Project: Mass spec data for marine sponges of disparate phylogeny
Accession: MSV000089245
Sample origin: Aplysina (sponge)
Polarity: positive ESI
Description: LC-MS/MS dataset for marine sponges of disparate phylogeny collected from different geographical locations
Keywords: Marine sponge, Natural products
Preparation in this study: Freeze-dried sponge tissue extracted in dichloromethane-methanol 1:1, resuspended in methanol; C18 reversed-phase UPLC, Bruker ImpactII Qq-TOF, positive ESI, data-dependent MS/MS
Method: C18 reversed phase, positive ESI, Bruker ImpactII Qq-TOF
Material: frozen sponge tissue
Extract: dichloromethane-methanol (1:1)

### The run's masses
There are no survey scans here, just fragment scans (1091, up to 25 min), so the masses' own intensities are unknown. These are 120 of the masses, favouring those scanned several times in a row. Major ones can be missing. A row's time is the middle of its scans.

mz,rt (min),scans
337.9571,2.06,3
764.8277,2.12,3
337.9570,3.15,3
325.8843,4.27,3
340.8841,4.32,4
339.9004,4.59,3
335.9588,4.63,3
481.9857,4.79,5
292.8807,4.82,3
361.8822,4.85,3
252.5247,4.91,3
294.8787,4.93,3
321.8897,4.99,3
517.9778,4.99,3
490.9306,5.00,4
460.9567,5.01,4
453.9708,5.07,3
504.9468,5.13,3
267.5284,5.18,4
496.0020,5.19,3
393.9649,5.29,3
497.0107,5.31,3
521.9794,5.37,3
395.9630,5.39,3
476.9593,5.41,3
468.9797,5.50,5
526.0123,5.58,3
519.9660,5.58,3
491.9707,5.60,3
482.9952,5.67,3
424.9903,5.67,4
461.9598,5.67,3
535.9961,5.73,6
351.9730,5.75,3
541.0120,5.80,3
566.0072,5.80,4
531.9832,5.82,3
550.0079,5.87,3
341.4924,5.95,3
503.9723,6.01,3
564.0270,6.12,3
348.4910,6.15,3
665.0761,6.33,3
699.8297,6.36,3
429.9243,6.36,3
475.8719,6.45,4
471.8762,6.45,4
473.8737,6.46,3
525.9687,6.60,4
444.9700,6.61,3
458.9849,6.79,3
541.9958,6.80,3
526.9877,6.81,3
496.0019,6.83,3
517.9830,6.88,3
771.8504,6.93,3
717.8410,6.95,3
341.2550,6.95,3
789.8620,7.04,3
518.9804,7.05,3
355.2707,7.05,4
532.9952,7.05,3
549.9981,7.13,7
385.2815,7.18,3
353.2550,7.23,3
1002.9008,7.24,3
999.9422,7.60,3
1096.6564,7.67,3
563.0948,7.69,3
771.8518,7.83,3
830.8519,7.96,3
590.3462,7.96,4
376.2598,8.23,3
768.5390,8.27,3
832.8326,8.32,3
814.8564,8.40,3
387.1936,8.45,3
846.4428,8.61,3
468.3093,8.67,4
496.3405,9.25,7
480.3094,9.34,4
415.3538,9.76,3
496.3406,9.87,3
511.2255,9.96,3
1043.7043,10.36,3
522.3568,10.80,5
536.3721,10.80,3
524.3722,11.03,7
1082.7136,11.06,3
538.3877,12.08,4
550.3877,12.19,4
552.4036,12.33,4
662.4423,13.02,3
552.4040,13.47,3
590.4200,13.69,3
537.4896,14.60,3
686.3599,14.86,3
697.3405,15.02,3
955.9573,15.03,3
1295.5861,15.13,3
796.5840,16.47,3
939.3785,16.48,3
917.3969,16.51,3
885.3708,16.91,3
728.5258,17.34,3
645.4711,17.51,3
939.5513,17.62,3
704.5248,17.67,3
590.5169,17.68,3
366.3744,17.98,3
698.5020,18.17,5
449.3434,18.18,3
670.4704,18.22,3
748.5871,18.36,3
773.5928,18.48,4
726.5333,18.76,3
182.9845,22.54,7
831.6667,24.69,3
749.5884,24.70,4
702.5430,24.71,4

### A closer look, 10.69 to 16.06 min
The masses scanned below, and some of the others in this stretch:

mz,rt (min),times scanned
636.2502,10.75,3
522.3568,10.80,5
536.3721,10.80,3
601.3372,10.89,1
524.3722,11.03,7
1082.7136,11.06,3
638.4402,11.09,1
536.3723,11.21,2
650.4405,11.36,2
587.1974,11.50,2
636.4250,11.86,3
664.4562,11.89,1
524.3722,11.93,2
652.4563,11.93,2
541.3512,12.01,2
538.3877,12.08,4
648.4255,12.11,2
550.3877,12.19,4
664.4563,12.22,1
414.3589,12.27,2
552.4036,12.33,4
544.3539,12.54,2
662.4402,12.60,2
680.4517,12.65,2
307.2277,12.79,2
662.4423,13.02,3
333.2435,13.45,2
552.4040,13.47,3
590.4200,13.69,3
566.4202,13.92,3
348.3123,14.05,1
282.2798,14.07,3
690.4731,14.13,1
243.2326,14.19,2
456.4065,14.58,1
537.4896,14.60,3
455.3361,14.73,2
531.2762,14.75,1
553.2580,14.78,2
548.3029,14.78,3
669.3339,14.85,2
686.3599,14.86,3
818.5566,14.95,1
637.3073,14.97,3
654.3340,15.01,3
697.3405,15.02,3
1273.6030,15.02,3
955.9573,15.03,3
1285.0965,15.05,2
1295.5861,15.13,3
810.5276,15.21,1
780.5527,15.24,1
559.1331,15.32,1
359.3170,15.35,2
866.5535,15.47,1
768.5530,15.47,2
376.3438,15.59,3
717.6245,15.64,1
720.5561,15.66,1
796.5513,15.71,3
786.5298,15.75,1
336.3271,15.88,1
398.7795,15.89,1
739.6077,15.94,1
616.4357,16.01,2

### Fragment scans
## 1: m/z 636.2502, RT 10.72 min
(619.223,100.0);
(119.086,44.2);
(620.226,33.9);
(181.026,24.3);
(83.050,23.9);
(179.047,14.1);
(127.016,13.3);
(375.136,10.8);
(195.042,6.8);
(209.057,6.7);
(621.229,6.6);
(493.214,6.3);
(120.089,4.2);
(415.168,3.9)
Neutral losses: NH3 to 619.223. Fragments with one fitting formula: 119.086 C9H11+, 83.050 C5H7O+. Formula: undetermined. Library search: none.

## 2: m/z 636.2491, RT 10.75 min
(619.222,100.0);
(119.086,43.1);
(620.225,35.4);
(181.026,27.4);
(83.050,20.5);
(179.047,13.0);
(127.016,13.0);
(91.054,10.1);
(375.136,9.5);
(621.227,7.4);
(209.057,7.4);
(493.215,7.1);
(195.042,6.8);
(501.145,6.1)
Neutral losses: NH3 to 619.222. Fragments with one fitting formula: 119.086 C9H11+, 91.054 C7H7+, 83.050 C5H7O+. Formula: undetermined. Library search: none.

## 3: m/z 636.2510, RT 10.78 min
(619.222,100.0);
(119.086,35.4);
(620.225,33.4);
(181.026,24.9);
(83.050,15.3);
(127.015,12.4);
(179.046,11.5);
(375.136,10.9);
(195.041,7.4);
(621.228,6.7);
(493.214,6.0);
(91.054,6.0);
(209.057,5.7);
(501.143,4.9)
Neutral losses: NH3 to 619.222. Fragments with one fitting formula: 119.086 C9H11+, 91.054 C7H7+, 83.050 C5H7O+. Formula: undetermined. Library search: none.

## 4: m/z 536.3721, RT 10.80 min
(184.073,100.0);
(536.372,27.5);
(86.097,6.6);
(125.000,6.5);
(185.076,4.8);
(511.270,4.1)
Likely formula C27H54NO7P ([M+H]+, ion C27H55NO7P+).

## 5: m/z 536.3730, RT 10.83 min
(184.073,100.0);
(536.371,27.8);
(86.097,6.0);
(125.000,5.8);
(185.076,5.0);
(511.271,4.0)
Likely formula C27H54NO7P ([M+H]+, ion C27H55NO7P+).

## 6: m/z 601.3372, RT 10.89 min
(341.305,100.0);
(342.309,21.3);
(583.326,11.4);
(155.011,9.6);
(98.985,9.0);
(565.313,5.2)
Neutral losses: H2O to 583.326. Likely the lipid LPI 18:0 (C27H53O12P, [M+H]+).

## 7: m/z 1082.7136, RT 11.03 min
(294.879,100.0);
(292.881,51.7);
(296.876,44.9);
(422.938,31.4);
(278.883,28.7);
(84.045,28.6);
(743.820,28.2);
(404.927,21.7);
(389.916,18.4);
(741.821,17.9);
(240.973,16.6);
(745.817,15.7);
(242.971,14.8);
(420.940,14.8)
Ion formula probably C62H100NO14+. This ion alone may not settle the call. Much of the strong signal is not assigned to this ion.

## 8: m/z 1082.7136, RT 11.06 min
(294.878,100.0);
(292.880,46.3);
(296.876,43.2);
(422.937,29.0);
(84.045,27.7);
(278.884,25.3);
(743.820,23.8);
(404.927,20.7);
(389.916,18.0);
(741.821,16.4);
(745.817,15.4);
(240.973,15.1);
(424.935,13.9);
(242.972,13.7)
Ion formula probably C62H100NO14+. This ion alone may not settle the call. Much of the strong signal is not assigned to this ion.

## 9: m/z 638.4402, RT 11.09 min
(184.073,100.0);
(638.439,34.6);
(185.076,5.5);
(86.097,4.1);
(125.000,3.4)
A weak lead: PC O-24:1;O2, C32H64NO9P, [M+H]+.

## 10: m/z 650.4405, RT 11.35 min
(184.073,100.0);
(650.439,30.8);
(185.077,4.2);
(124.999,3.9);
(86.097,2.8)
A weak lead: PC 25:1;O, C33H64NO9P, [M+H]+.

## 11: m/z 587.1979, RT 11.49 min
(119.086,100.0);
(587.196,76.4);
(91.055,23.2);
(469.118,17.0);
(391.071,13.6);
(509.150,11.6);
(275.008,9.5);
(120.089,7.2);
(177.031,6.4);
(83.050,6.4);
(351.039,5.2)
Neutral losses: C6H6 to 509.150. Fragments with one fitting formula: 119.086 C9H11+, 91.055 C7H7+, 83.050 C5H7O+. Formula: undetermined. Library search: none.

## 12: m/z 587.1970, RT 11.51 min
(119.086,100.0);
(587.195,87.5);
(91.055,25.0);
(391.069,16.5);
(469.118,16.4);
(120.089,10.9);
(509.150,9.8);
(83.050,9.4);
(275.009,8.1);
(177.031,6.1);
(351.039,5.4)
Fragments with one fitting formula: 119.086 C9H11+, 91.055 C7H7+, 83.050 C5H7O+. Formula: undetermined. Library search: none.

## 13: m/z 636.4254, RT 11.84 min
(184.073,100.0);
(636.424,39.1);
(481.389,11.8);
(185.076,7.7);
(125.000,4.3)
A weak lead: PC 24:1;O, C32H62NO9P, [M+H]+.

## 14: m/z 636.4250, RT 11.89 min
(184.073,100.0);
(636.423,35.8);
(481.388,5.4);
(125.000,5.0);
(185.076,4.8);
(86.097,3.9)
A weak lead: PC 24:1;O, C32H62NO9P, [M+H]+.

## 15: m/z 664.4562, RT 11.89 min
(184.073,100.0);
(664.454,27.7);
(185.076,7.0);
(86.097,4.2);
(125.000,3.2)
Peaks explained: 184.073 C5H15NO4P+, 86.097 C5H12N+. Likely formula C34H66NO9P ([M+H]+, ion C34H67NO9P+).

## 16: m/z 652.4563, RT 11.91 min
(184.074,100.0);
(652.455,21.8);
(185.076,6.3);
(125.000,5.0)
The ion is C33H67NO9P+. Likely class: Glycerophospholipids. This scan alone may not settle the call.

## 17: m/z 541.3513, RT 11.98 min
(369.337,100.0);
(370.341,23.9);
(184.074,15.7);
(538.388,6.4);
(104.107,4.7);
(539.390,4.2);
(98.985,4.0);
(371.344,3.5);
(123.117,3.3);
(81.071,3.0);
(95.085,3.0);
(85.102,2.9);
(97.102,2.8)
Likely the lipid LPG 20:0 (C26H53O9P, [M+H]+).

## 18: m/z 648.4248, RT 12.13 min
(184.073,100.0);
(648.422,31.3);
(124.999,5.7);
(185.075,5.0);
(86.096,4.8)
Ion formula probably C33H63NO9P+.

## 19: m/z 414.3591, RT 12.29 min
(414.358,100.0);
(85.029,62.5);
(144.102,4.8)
The ion is C24H48NO4+.

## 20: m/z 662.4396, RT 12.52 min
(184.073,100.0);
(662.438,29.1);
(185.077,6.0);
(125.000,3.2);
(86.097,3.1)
Likely the lipid PS O-28:2 (C34H64NO9P, [M+H]+).

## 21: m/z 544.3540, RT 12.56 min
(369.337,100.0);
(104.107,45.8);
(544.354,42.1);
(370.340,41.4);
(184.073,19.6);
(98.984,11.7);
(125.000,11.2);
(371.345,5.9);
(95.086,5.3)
Ion formula probably C27H56KNO5P+. This ion alone may not settle the call.

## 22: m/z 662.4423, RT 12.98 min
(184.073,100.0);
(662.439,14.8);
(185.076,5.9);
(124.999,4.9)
Likely the lipid PS O-28:2 (C34H64NO9P, [M+H]+).

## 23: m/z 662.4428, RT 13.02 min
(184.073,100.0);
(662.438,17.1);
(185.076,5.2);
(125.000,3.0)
Likely the lipid PS O-28:2 (C34H64NO9P, [M+H]+).

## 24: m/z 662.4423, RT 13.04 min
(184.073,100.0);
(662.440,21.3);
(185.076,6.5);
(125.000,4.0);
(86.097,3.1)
Fragment formulas: 184.073 C5H15NO4P+, 125.000 C2H6O4P+. Likely the lipid PS O-28:2 (C34H64NO9P, [M+H]+).

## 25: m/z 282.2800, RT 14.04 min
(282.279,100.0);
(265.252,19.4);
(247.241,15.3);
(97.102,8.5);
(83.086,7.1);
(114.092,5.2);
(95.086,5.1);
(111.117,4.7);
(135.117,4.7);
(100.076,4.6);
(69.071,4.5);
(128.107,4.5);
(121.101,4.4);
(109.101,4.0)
Neutral losses: NH3 to 265.252. A weak lead: FA 18:1 amide, C18H35NO, [M+H]+.

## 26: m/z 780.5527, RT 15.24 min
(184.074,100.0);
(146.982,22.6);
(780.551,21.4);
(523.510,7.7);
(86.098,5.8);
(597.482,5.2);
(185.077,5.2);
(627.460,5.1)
Ion formula probably C42H80NNaO8P+.

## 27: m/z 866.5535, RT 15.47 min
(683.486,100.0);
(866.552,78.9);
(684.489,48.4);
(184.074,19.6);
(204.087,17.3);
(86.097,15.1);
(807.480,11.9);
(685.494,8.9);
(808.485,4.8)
Neutral losses: C3H9N to 807.480. Peaks explained: 807.480 C42H73NaO11P+, 204.087 C8H14NO5+, 86.097 C5H12N+. Ion formula probably C45H82NNaO11P+.

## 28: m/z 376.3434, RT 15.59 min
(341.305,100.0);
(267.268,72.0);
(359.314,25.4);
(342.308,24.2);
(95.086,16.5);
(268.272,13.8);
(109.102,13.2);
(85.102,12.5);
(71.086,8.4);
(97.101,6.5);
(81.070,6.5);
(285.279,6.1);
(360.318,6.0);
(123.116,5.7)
Level 3: C21H42O4 | [M+NH4]+ | MG 18:0 or isomer.

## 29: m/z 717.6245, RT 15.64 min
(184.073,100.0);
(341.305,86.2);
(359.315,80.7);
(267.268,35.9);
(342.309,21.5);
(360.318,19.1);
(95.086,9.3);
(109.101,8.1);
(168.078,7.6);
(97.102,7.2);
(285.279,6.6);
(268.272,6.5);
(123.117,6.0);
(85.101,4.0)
Elutes with scan 28, and the two masses fit one molecule, C21H42O4, as [M+NH4]+ there and [2M+H]+ here. Going by this scan only: Possibly a dimer of the ion at 359.315. Fragments with one fitting formula: 123.117 C9H15+, 109.101 C8H13+, 97.102 C7H13+, 95.086 C7H11+. Formula: undetermined. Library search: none.

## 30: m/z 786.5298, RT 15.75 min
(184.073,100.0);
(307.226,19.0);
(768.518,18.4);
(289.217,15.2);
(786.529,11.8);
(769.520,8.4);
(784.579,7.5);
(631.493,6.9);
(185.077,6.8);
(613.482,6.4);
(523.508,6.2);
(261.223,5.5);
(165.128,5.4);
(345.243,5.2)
Neutral losses: H2O to 768.518. Fragment formulas: 307.226 C19H31O3+, 184.073 C5H15NO4P+. A weak lead: PS 36:3, C42H76NO10P, [M+H]+.

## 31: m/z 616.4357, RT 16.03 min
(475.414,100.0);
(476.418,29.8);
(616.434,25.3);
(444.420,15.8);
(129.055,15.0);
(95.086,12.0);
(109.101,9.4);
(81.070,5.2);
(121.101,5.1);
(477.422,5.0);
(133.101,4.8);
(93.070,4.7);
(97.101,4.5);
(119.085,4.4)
Neutral losses: C2H8NO4P to 475.414. A weak lead: LPE 28:3, C33H62NO7P, [M+H]+.

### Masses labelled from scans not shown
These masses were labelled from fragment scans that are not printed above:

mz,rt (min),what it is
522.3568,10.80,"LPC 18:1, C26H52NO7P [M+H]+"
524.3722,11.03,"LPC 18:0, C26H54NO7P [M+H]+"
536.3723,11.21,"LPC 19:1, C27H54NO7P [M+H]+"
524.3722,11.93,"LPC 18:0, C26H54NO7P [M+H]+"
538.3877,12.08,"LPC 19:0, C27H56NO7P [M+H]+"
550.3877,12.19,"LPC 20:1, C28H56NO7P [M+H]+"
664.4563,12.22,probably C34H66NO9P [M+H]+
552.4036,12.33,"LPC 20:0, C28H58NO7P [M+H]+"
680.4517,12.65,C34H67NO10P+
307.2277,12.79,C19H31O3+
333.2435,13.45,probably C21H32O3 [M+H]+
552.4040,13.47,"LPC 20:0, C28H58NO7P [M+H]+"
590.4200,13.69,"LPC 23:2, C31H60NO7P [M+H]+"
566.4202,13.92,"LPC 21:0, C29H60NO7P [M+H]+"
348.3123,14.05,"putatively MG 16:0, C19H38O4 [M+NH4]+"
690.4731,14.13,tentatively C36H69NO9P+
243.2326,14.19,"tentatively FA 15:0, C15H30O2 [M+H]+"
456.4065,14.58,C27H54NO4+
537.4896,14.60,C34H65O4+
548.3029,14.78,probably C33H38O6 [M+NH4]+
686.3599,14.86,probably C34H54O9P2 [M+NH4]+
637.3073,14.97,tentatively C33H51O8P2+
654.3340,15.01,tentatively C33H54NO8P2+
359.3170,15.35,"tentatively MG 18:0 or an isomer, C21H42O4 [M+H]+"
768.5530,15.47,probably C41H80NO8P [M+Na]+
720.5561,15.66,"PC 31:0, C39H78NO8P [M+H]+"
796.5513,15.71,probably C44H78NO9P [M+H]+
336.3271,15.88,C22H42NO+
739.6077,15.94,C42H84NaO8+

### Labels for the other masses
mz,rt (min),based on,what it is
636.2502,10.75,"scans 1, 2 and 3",unknown
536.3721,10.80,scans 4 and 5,probably C27H54NO7P [M+H]+
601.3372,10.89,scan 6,"likely LPI 18:0, C27H53O12P [M+H]+"
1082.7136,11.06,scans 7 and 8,tentatively C62H100NO14+ (the spectrum may be mixed)
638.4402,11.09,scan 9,"tentatively PC O-24:1;O2, C32H64NO9P [M+H]+"
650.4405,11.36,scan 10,"tentatively PC 25:1;O, C33H64NO9P [M+H]+"
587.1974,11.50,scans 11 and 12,unknown
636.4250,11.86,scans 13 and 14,"tentatively PC 24:1;O, C32H62NO9P [M+H]+"
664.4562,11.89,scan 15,probably C34H66NO9P [M+H]+
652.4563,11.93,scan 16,probably C33H67NO9P+
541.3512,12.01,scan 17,"likely LPG 20:0, C26H53O9P [M+H]+"
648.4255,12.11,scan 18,tentatively C33H63NO9P+
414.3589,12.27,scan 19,C24H48NO4+
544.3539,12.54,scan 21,tentatively C27H56KNO5P+
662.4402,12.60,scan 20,"likely PS O-28:2, C34H64NO9P [M+H]+"
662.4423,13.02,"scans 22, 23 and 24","likely PS O-28:2, C34H64NO9P [M+H]+"
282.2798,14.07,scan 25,"tentatively FA 18:1 amide, C18H35NO [M+H]+, usually a lab contaminant"
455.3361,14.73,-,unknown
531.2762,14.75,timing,probably [M+H]+ of the molecule that gives 548.3029 (C33H38O6)
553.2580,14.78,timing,probably [M+Na]+ of the molecule that gives 548.3029 (C33H38O6)
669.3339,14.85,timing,probably [M+H]+ of the molecule that gives 686.3599 (C34H54O9P2)
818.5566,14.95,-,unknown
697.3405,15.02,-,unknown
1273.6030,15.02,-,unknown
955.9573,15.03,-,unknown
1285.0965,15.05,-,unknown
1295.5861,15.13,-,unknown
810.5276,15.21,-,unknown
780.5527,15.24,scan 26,tentatively C42H80NNaO8P+
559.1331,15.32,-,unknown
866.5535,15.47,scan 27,tentatively C45H82NNaO11P+
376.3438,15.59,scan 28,"tentatively MG 18:0 or an isomer, C21H42O4 [M+NH4]+"
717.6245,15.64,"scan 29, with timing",probably [2M+H]+ of the molecule that gives 376.3438 (tentatively MG 18:0 or an isomer)
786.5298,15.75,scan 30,"tentatively PS 36:3, C42H76NO10P [M+H]+"
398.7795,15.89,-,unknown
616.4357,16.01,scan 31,"tentatively LPE 28:3, C33H62NO7P [M+H]+"

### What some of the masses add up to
- At 14.78 min, 3 masses probably come from one molecule, C33H38O6: 548.3029 [M+NH4]+, 531.2762 [M+H]+ and 553.2580 [M+Na]+.
- At 14.86 min, 2 masses probably come from one molecule, C34H54O9P2: 686.3599 [M+NH4]+ and 669.3339 [M+H]+.
- At 15.59 min, 2 masses probably come from one molecule, tentatively MG 18:0 or an isomer (C21H42O4): 376.3438 [M+NH4]+ and 717.6245 [2M+H]+.